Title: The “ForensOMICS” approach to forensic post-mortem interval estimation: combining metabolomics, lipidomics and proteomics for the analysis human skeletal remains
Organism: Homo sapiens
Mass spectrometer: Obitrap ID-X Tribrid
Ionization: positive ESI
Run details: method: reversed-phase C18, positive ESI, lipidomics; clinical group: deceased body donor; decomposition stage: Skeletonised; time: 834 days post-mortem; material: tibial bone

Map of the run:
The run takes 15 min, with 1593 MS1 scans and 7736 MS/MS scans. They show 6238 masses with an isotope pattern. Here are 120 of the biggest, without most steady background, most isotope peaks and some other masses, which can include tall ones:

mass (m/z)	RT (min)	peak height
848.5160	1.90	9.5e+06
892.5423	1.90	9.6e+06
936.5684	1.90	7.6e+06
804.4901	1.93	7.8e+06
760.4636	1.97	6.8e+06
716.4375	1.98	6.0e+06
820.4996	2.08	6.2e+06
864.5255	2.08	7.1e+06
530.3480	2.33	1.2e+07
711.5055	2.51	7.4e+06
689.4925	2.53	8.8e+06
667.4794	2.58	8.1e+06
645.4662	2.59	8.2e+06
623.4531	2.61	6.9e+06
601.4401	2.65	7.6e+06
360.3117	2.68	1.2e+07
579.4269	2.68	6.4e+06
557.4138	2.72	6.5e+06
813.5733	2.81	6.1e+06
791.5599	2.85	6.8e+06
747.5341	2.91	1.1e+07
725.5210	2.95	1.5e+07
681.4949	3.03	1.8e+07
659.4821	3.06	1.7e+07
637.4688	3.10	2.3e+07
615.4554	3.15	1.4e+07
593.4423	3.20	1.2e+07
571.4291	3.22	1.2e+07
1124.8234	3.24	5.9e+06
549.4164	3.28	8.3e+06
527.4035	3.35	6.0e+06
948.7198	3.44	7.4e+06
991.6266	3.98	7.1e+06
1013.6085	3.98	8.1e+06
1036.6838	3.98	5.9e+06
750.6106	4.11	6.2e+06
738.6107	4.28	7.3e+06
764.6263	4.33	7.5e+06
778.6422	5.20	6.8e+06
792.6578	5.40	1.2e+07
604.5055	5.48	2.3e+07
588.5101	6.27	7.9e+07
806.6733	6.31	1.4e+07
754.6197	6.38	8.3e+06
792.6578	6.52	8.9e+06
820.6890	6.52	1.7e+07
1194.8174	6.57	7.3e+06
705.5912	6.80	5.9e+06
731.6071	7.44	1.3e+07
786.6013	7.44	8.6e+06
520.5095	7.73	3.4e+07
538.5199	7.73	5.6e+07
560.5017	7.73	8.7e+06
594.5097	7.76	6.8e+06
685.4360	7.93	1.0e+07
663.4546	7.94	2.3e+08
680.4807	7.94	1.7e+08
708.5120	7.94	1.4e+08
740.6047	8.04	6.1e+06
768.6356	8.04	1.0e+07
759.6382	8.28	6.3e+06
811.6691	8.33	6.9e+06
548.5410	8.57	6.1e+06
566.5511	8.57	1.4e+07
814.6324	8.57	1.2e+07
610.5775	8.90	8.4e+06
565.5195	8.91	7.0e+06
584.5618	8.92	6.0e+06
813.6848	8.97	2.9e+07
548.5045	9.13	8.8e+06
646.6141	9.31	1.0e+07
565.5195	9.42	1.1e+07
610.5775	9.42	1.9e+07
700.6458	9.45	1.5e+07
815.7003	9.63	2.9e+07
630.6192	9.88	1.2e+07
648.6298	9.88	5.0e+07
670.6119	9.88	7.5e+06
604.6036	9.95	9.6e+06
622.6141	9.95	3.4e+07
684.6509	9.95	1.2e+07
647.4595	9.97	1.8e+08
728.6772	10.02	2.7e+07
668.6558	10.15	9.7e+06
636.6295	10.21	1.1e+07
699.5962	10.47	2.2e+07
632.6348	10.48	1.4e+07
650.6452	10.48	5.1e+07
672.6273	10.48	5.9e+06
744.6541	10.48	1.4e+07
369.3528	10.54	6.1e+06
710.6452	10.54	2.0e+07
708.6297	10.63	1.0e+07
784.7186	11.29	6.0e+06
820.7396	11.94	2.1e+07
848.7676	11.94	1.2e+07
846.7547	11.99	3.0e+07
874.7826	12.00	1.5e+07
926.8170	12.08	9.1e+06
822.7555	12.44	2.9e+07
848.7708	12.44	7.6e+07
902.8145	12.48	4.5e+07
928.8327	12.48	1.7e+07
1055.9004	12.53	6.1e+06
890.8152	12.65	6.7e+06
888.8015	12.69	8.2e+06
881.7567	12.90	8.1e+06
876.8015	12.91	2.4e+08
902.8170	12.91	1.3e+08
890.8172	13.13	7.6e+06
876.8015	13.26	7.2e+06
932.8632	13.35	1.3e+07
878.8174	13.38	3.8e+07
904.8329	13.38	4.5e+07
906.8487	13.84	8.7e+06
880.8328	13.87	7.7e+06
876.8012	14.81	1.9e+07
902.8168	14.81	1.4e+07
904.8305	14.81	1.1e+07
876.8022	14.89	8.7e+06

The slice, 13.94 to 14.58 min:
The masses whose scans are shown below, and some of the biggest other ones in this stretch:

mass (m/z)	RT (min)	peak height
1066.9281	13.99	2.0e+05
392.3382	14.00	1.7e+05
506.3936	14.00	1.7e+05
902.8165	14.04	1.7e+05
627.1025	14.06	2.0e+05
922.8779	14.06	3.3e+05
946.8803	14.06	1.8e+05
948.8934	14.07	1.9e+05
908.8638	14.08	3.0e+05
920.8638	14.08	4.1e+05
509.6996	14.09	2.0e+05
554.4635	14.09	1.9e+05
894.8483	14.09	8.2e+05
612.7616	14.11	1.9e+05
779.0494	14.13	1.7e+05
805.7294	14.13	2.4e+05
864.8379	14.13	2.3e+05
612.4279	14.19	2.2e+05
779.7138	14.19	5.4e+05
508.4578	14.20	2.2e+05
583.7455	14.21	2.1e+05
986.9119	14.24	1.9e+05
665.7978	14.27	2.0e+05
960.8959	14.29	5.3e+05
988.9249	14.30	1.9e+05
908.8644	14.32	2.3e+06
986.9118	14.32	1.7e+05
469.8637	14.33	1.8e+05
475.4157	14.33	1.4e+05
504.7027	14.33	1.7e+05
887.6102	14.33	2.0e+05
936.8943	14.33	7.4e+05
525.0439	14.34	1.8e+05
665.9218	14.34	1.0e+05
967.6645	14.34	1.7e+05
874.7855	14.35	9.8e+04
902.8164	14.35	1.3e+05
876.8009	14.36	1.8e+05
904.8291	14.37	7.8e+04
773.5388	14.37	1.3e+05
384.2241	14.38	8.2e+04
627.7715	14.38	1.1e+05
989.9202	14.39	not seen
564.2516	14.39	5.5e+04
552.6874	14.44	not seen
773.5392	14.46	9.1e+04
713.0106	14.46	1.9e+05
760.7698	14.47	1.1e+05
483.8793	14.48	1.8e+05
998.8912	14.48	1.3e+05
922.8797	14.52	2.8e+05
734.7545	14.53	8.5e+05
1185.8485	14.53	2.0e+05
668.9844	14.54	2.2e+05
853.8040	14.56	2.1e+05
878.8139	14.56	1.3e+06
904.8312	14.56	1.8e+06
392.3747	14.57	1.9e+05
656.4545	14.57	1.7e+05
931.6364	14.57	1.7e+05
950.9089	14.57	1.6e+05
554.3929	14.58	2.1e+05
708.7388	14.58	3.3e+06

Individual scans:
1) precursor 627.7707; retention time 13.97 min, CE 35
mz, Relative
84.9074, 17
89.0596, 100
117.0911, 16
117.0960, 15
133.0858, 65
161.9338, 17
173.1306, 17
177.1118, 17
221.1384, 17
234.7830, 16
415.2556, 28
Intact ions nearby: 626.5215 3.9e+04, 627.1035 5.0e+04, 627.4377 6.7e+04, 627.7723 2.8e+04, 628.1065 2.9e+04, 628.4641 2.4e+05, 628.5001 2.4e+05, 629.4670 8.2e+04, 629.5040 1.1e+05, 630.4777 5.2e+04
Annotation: Fragments with one fitting formula: 117.0911 C6H13O2+, 89.0596 C4H9O2+. Often a marker: 89.0596 (polyethylene glycol unit); isomers are possible. The spectrum may be mixed.

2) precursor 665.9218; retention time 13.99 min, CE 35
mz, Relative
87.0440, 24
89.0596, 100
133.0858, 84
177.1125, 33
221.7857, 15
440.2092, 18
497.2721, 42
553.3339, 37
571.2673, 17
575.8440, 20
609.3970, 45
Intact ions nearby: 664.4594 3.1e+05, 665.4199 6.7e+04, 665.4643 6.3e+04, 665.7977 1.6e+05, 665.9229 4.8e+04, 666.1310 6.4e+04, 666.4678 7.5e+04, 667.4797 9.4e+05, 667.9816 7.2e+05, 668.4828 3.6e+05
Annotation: Fragments with one fitting formula: 89.0596 C4H9O2+, 87.0440 C4H7O2+. Often a marker: 89.0596 (polyethylene glycol unit); isomers are possible. The spectrum may be mixed.

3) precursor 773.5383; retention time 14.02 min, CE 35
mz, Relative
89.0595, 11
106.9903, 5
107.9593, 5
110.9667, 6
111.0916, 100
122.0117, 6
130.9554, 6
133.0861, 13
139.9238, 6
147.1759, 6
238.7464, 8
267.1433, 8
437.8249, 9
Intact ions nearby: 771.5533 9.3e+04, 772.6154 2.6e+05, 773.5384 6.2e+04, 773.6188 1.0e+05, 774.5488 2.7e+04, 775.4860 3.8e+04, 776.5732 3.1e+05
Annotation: Fragments with one fitting formula: 111.0916 C6H11N2+, 89.0595 C4H9O2+. The spectrum may be mixed.

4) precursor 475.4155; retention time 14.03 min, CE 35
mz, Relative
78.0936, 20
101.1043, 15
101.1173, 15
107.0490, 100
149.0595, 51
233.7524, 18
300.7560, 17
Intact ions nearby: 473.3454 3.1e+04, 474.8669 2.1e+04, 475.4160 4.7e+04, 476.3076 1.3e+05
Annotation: Best ion formula, uncertain: C31H55O3+. A better scan would help confirm this.
Candidates for C31H54O3 [M+H]+, with the chance of each: octadecyl 3-(3-tert-butyl-4-hydroxyphenyl)propanoate, CCCCCCCCCCCCCCCCCCOC(=O)CCc1ccc(O)c(C(C)(C)C)c1 0.30; other 0.70
Fragment ions: m/z 107.0490 C7H7O+; m/z 149.0595 C9H9O2+

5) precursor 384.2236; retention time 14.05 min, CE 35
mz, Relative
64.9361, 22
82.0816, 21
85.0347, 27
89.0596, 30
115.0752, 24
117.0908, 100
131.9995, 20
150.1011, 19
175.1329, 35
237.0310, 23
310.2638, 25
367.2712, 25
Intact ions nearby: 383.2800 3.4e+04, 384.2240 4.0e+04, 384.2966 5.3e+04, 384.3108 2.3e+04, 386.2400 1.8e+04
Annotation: Candidate ion formulas, none certain: C16H34NO9+ 0.19. Fragments with one fitting formula: 117.0908 C6H13O2+, 115.0752 C6H11O2+, 89.0596 C4H9O2+. Often a marker: 89.0596 (polyethylene glycol unit); isomers are possible. The spectrum may be mixed.

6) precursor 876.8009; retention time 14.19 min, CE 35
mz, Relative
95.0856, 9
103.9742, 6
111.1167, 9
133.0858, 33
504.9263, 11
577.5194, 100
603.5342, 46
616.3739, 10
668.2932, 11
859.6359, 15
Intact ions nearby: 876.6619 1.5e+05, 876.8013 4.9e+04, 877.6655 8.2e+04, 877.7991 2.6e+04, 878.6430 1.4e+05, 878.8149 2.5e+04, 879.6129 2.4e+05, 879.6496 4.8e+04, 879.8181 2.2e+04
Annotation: Likely formula C55H102O6 ([M+NH4]+, ion C55H106NO6+). Likely class: Glycerolipids.
Fragment ions: m/z 95.0856 C7H11+; m/z 111.1167 C8H15+; m/z 577.5194 C37H69O4+; m/z 603.5342 C39H71O4+

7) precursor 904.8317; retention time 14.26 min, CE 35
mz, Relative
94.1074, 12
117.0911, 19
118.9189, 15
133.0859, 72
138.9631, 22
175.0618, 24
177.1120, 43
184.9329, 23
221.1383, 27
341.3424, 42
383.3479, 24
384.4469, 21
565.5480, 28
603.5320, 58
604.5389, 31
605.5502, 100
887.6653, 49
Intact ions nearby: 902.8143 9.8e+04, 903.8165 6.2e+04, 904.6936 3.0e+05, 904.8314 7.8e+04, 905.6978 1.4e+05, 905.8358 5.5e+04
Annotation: Ion formula C57H110NO6+; adduct and structure open. Likely class: Glycerolipids.
Fragment ions: m/z 117.0911 C6H13O2+; m/z 175.0618 C10H9NO2+•; m/z 341.3424 C22H45O2+; m/z 605.5502 C39H73O4+

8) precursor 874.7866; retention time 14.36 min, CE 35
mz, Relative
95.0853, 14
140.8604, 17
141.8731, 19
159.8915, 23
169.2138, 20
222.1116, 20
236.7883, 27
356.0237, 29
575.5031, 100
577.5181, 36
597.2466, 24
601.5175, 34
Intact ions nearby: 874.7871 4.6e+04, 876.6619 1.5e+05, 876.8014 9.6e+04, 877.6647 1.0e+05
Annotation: Ion formula C55H104NO6+; adduct and structure open. Likely class: Glycerolipids.
Fragment ions: m/z 95.0853 C7H11+; m/z 222.1116 C12H16NO3+; m/z 575.5031 C37H67O4+; m/z 577.5181 C37H69O4+; m/z 601.5175 C39H69O4+

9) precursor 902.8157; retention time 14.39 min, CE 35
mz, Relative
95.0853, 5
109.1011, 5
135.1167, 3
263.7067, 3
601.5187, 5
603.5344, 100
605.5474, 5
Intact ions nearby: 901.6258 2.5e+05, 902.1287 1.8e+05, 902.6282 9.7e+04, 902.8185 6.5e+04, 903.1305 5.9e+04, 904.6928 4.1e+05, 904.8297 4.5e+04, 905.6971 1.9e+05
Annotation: Best ion formula, uncertain: C57H108NO6+.
Fragment ions: m/z 95.0853 C7H11+; m/z 109.1011 C8H13+; m/z 601.5187 C39H69O4+; m/z 603.5344 C39H71O4+

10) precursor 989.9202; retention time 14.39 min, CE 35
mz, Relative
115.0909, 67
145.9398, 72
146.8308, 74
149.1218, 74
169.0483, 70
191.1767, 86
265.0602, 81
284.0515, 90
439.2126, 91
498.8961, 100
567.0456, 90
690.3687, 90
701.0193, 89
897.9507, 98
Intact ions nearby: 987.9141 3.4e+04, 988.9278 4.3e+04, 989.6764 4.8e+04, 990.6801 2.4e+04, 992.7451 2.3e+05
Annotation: Best ion formula, uncertain: C62H121N2O6+. Another ion of the same compound would help confirm this. Much of the strong signal is not assigned to this ion.

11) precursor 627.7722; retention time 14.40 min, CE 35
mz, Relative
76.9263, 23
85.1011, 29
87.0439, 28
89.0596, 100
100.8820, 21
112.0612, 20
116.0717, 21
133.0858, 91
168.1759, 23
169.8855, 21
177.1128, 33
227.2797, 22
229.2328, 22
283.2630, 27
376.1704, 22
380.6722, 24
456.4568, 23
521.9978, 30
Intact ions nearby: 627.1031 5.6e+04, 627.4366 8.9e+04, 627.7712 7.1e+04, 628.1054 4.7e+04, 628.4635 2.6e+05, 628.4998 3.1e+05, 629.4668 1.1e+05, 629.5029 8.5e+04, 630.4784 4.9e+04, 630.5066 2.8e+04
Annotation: Fragments with one fitting formula: 89.0596 C4H9O2+, 87.0439 C4H7O2+, 85.1011 C6H13+. Often a marker: 89.0596 (polyethylene glycol unit); isomers are possible. The spectrum may be mixed.

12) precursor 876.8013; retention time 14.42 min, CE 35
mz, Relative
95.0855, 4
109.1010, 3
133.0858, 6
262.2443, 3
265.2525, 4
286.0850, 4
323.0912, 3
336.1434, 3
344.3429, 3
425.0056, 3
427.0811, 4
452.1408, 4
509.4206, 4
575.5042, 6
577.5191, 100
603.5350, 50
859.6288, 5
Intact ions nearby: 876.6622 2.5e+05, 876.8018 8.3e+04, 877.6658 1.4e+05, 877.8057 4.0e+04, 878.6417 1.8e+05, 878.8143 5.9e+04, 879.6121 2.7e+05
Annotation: Likely formula C55H102O6 ([M+NH4]+, ion C55H106NO6+). Likely class: Glycerolipids.
Fragment ions: m/z 509.4206 C31H57O5+; m/z 575.5042 C37H67O4+; m/z 577.5191 C37H69O4+; m/z 603.5350 C39H71O4+

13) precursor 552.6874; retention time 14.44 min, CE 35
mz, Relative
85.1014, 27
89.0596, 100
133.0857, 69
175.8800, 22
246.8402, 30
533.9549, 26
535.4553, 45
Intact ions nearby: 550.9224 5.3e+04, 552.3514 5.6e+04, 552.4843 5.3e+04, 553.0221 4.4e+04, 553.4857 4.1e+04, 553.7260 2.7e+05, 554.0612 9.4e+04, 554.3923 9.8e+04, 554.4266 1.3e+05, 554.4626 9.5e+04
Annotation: Fragments with one fitting formula: 89.0596 C4H9O2+, 85.1014 C6H13+. Often a marker: 89.0596 (polyethylene glycol unit); isomers are possible.

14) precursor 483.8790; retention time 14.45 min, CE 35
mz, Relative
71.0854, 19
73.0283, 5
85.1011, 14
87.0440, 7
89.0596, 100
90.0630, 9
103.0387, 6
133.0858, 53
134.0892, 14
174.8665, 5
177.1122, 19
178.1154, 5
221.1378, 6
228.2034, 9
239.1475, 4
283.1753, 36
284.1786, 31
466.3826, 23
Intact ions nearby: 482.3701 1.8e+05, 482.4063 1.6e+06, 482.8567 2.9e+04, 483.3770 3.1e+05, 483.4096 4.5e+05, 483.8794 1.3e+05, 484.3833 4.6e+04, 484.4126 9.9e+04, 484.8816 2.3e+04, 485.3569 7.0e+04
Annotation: Fragments with one fitting formula: 103.0387 C4H7O3+, 89.0596 C4H9O2+, 87.0440 C4H7O2+, 85.1011 C6H13+, 73.0283 C3H5O2+, 71.0854 C5H11+. Often a marker: 89.0596 (polyethylene glycol unit); isomers are possible. The spectrum may be mixed.

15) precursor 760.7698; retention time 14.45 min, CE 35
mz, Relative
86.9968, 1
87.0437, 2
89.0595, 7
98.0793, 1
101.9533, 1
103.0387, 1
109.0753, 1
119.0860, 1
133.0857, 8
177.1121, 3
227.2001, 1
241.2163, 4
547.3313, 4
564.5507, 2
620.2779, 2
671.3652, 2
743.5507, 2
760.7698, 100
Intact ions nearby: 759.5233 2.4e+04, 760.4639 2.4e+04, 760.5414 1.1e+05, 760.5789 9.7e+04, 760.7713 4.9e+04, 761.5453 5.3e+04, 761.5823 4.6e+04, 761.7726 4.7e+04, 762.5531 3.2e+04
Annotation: Fragments with one fitting formula: 119.0860 C9H11+, 103.0387 C4H7O3+, 89.0595 C4H9O2+, 87.0437 C4H7O2+. Often a marker: 89.0595 (polyethylene glycol unit); isomers are possible. The spectrum may be mixed.

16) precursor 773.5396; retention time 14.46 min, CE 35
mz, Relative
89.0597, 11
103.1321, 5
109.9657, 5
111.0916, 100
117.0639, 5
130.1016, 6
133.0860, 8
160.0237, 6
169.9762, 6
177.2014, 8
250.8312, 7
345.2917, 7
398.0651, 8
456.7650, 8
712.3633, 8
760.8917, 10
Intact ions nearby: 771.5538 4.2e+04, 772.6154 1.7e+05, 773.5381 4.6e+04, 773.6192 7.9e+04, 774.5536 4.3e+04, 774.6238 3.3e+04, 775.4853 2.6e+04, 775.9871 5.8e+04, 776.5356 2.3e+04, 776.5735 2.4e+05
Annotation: Fragments with one fitting formula: 111.0916 C6H11N2+, 89.0597 C4H9O2+. The spectrum may be mixed.

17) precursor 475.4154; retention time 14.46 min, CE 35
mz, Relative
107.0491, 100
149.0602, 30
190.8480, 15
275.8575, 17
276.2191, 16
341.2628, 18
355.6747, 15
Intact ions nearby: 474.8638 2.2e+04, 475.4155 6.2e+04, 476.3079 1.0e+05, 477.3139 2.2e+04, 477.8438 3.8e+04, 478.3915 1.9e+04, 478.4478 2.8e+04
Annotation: Tentatively octadecyl 3-(3-tert-butyl-4-hydroxyphenyl)propanoate, CCCCCCCCCCCCCCCCCCOC(=O)CCc1ccc(O)c(C(C)(C)C)c1 or a related isomer (C31H54O3, [M+H]+). A better scan would help confirm this.
Fragment ions: m/z 107.0491 C7H7O+; m/z 149.0602 C9H9O2+

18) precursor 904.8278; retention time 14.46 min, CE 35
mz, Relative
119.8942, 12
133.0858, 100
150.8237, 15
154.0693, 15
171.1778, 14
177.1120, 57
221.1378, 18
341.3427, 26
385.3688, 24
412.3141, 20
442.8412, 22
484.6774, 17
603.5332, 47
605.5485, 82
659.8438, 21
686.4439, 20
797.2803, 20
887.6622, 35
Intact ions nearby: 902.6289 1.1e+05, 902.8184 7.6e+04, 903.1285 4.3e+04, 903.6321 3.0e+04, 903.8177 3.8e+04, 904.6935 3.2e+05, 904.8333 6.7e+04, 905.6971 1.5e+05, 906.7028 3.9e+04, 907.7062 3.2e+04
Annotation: Best ion formula, uncertain: C57H108NO6+. The spectrum may be mixed.

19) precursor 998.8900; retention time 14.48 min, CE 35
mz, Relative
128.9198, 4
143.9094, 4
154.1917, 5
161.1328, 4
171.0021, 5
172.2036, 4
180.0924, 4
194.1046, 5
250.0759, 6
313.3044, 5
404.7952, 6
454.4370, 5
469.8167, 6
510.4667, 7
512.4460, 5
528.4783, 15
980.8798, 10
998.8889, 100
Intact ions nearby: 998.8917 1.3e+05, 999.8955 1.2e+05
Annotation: Neutral losses: H2O to 980.8798. Fragments with one fitting formula: 161.1328 C12H17+.

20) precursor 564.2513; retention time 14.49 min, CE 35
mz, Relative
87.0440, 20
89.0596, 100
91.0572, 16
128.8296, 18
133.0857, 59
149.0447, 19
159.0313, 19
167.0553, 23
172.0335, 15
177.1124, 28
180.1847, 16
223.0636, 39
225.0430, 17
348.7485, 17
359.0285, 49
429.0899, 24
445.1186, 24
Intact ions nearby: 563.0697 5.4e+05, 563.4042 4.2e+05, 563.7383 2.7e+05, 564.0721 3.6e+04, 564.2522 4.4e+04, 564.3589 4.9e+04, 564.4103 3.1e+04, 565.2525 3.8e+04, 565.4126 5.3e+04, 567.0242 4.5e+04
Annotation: Fragments with one fitting formula: 149.0447 C5H9O5+, 89.0596 C4H9O2+, 87.0440 C4H7O2+. Often a marker: 89.0596 (polyethylene glycol unit); isomers are possible. The spectrum may be mixed.

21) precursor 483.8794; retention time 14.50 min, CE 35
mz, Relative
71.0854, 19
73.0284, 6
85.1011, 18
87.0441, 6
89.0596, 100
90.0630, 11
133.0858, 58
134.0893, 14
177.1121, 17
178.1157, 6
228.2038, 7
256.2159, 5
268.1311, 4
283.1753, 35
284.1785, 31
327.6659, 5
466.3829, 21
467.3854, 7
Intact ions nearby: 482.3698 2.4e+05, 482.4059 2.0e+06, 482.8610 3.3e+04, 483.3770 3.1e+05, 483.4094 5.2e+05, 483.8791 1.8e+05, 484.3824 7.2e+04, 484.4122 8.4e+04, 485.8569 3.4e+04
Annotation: Fragments with one fitting formula: 89.0596 C4H9O2+, 87.0441 C4H7O2+, 85.1011 C6H13+, 73.0284 C3H5O2+, 71.0854 C5H11+. Often a marker: 89.0596 (polyethylene glycol unit); isomers are possible. The spectrum may be mixed.

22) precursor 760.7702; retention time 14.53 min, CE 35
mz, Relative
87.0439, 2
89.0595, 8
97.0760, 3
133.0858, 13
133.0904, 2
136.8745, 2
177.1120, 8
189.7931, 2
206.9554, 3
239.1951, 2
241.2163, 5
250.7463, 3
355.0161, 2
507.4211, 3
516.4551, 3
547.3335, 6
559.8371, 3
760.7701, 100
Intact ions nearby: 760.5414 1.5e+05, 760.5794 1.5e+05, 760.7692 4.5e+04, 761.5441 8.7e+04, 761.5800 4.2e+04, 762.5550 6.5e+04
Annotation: Fragments with one fitting formula: 97.0760 C5H9N2+, 89.0595 C4H9O2+, 87.0439 C4H7O2+. Often a marker: 89.0595 (polyethylene glycol unit); isomers are possible. The spectrum may be mixed.

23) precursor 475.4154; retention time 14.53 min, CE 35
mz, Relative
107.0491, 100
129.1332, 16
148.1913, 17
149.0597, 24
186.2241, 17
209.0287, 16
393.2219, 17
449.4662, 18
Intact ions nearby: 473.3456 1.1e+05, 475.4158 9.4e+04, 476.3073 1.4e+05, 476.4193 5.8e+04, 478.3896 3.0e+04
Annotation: Tentatively octadecyl 3-(3-tert-butyl-4-hydroxyphenyl)propanoate, CCCCCCCCCCCCCCCCCCOC(=O)CCc1ccc(O)c(C(C)(C)C)c1 or a related isomer (C31H54O3, [M+H]+). Likely class: Fatty Acyls. A better scan would help confirm this.
Fragment ions: m/z 107.0491 C7H7O+; m/z 149.0597 C9H9O2+

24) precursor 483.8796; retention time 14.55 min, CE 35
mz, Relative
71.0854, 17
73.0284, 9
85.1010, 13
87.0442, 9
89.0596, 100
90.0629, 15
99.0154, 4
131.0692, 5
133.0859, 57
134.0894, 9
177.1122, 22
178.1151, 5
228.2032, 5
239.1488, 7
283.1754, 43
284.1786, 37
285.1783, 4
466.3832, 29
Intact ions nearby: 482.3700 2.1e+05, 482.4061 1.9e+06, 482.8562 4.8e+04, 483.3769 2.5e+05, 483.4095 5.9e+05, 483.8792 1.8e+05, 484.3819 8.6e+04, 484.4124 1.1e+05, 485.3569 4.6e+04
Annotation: Fragments with one fitting formula: 89.0596 C4H9O2+, 87.0442 C4H7O2+, 85.1010 C6H13+, 73.0284 C3H5O2+, 71.0854 C5H11+. Often a marker: 89.0596 (polyethylene glycol unit); isomers are possible. The spectrum may be mixed.

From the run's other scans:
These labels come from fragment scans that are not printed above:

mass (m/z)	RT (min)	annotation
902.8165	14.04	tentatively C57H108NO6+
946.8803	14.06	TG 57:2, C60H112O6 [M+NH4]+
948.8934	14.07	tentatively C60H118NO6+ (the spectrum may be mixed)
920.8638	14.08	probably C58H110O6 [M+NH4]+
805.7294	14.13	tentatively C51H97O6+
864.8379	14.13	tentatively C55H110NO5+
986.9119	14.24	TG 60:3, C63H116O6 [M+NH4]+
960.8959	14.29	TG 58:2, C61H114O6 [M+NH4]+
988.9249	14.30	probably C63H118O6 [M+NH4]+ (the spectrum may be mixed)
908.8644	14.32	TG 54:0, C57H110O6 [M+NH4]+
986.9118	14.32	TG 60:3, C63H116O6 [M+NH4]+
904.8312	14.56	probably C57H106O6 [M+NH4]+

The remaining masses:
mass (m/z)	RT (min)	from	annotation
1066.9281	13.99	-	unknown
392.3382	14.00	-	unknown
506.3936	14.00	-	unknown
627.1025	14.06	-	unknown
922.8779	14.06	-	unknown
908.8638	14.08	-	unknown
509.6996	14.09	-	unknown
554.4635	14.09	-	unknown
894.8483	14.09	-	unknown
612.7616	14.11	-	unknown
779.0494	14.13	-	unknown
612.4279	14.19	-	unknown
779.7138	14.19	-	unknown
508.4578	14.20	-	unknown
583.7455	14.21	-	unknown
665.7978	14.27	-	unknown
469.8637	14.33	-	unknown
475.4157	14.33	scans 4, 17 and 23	tentatively octadecyl 3-(3-tert-butyl-4-hydroxyphenyl)propanoate or an isomer, C31H54O3 [M+H]+, usually a lab contaminant
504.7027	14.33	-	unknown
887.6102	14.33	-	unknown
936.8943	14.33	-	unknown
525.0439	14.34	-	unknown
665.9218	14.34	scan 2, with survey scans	probably an isotope peak of 665.4205
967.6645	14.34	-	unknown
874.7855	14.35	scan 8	C55H104NO6+
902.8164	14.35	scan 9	tentatively C57H108NO6+
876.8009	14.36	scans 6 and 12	probably C55H102O6 [M+NH4]+
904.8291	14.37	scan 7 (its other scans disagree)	C57H110NO6+
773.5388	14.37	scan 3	unknown
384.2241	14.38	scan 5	unknown
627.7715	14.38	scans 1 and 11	unknown
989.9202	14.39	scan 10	tentatively C62H121N2O6+ (the spectrum may be mixed) (not in the survey scan, so doubtful)
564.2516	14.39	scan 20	unknown
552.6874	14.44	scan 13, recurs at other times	unknown (perhaps background, or a peak's tail)
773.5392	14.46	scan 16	unknown
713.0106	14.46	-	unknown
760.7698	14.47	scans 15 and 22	unknown
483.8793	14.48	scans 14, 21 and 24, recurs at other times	unknown (perhaps background, or a peak's tail)
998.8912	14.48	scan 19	unknown
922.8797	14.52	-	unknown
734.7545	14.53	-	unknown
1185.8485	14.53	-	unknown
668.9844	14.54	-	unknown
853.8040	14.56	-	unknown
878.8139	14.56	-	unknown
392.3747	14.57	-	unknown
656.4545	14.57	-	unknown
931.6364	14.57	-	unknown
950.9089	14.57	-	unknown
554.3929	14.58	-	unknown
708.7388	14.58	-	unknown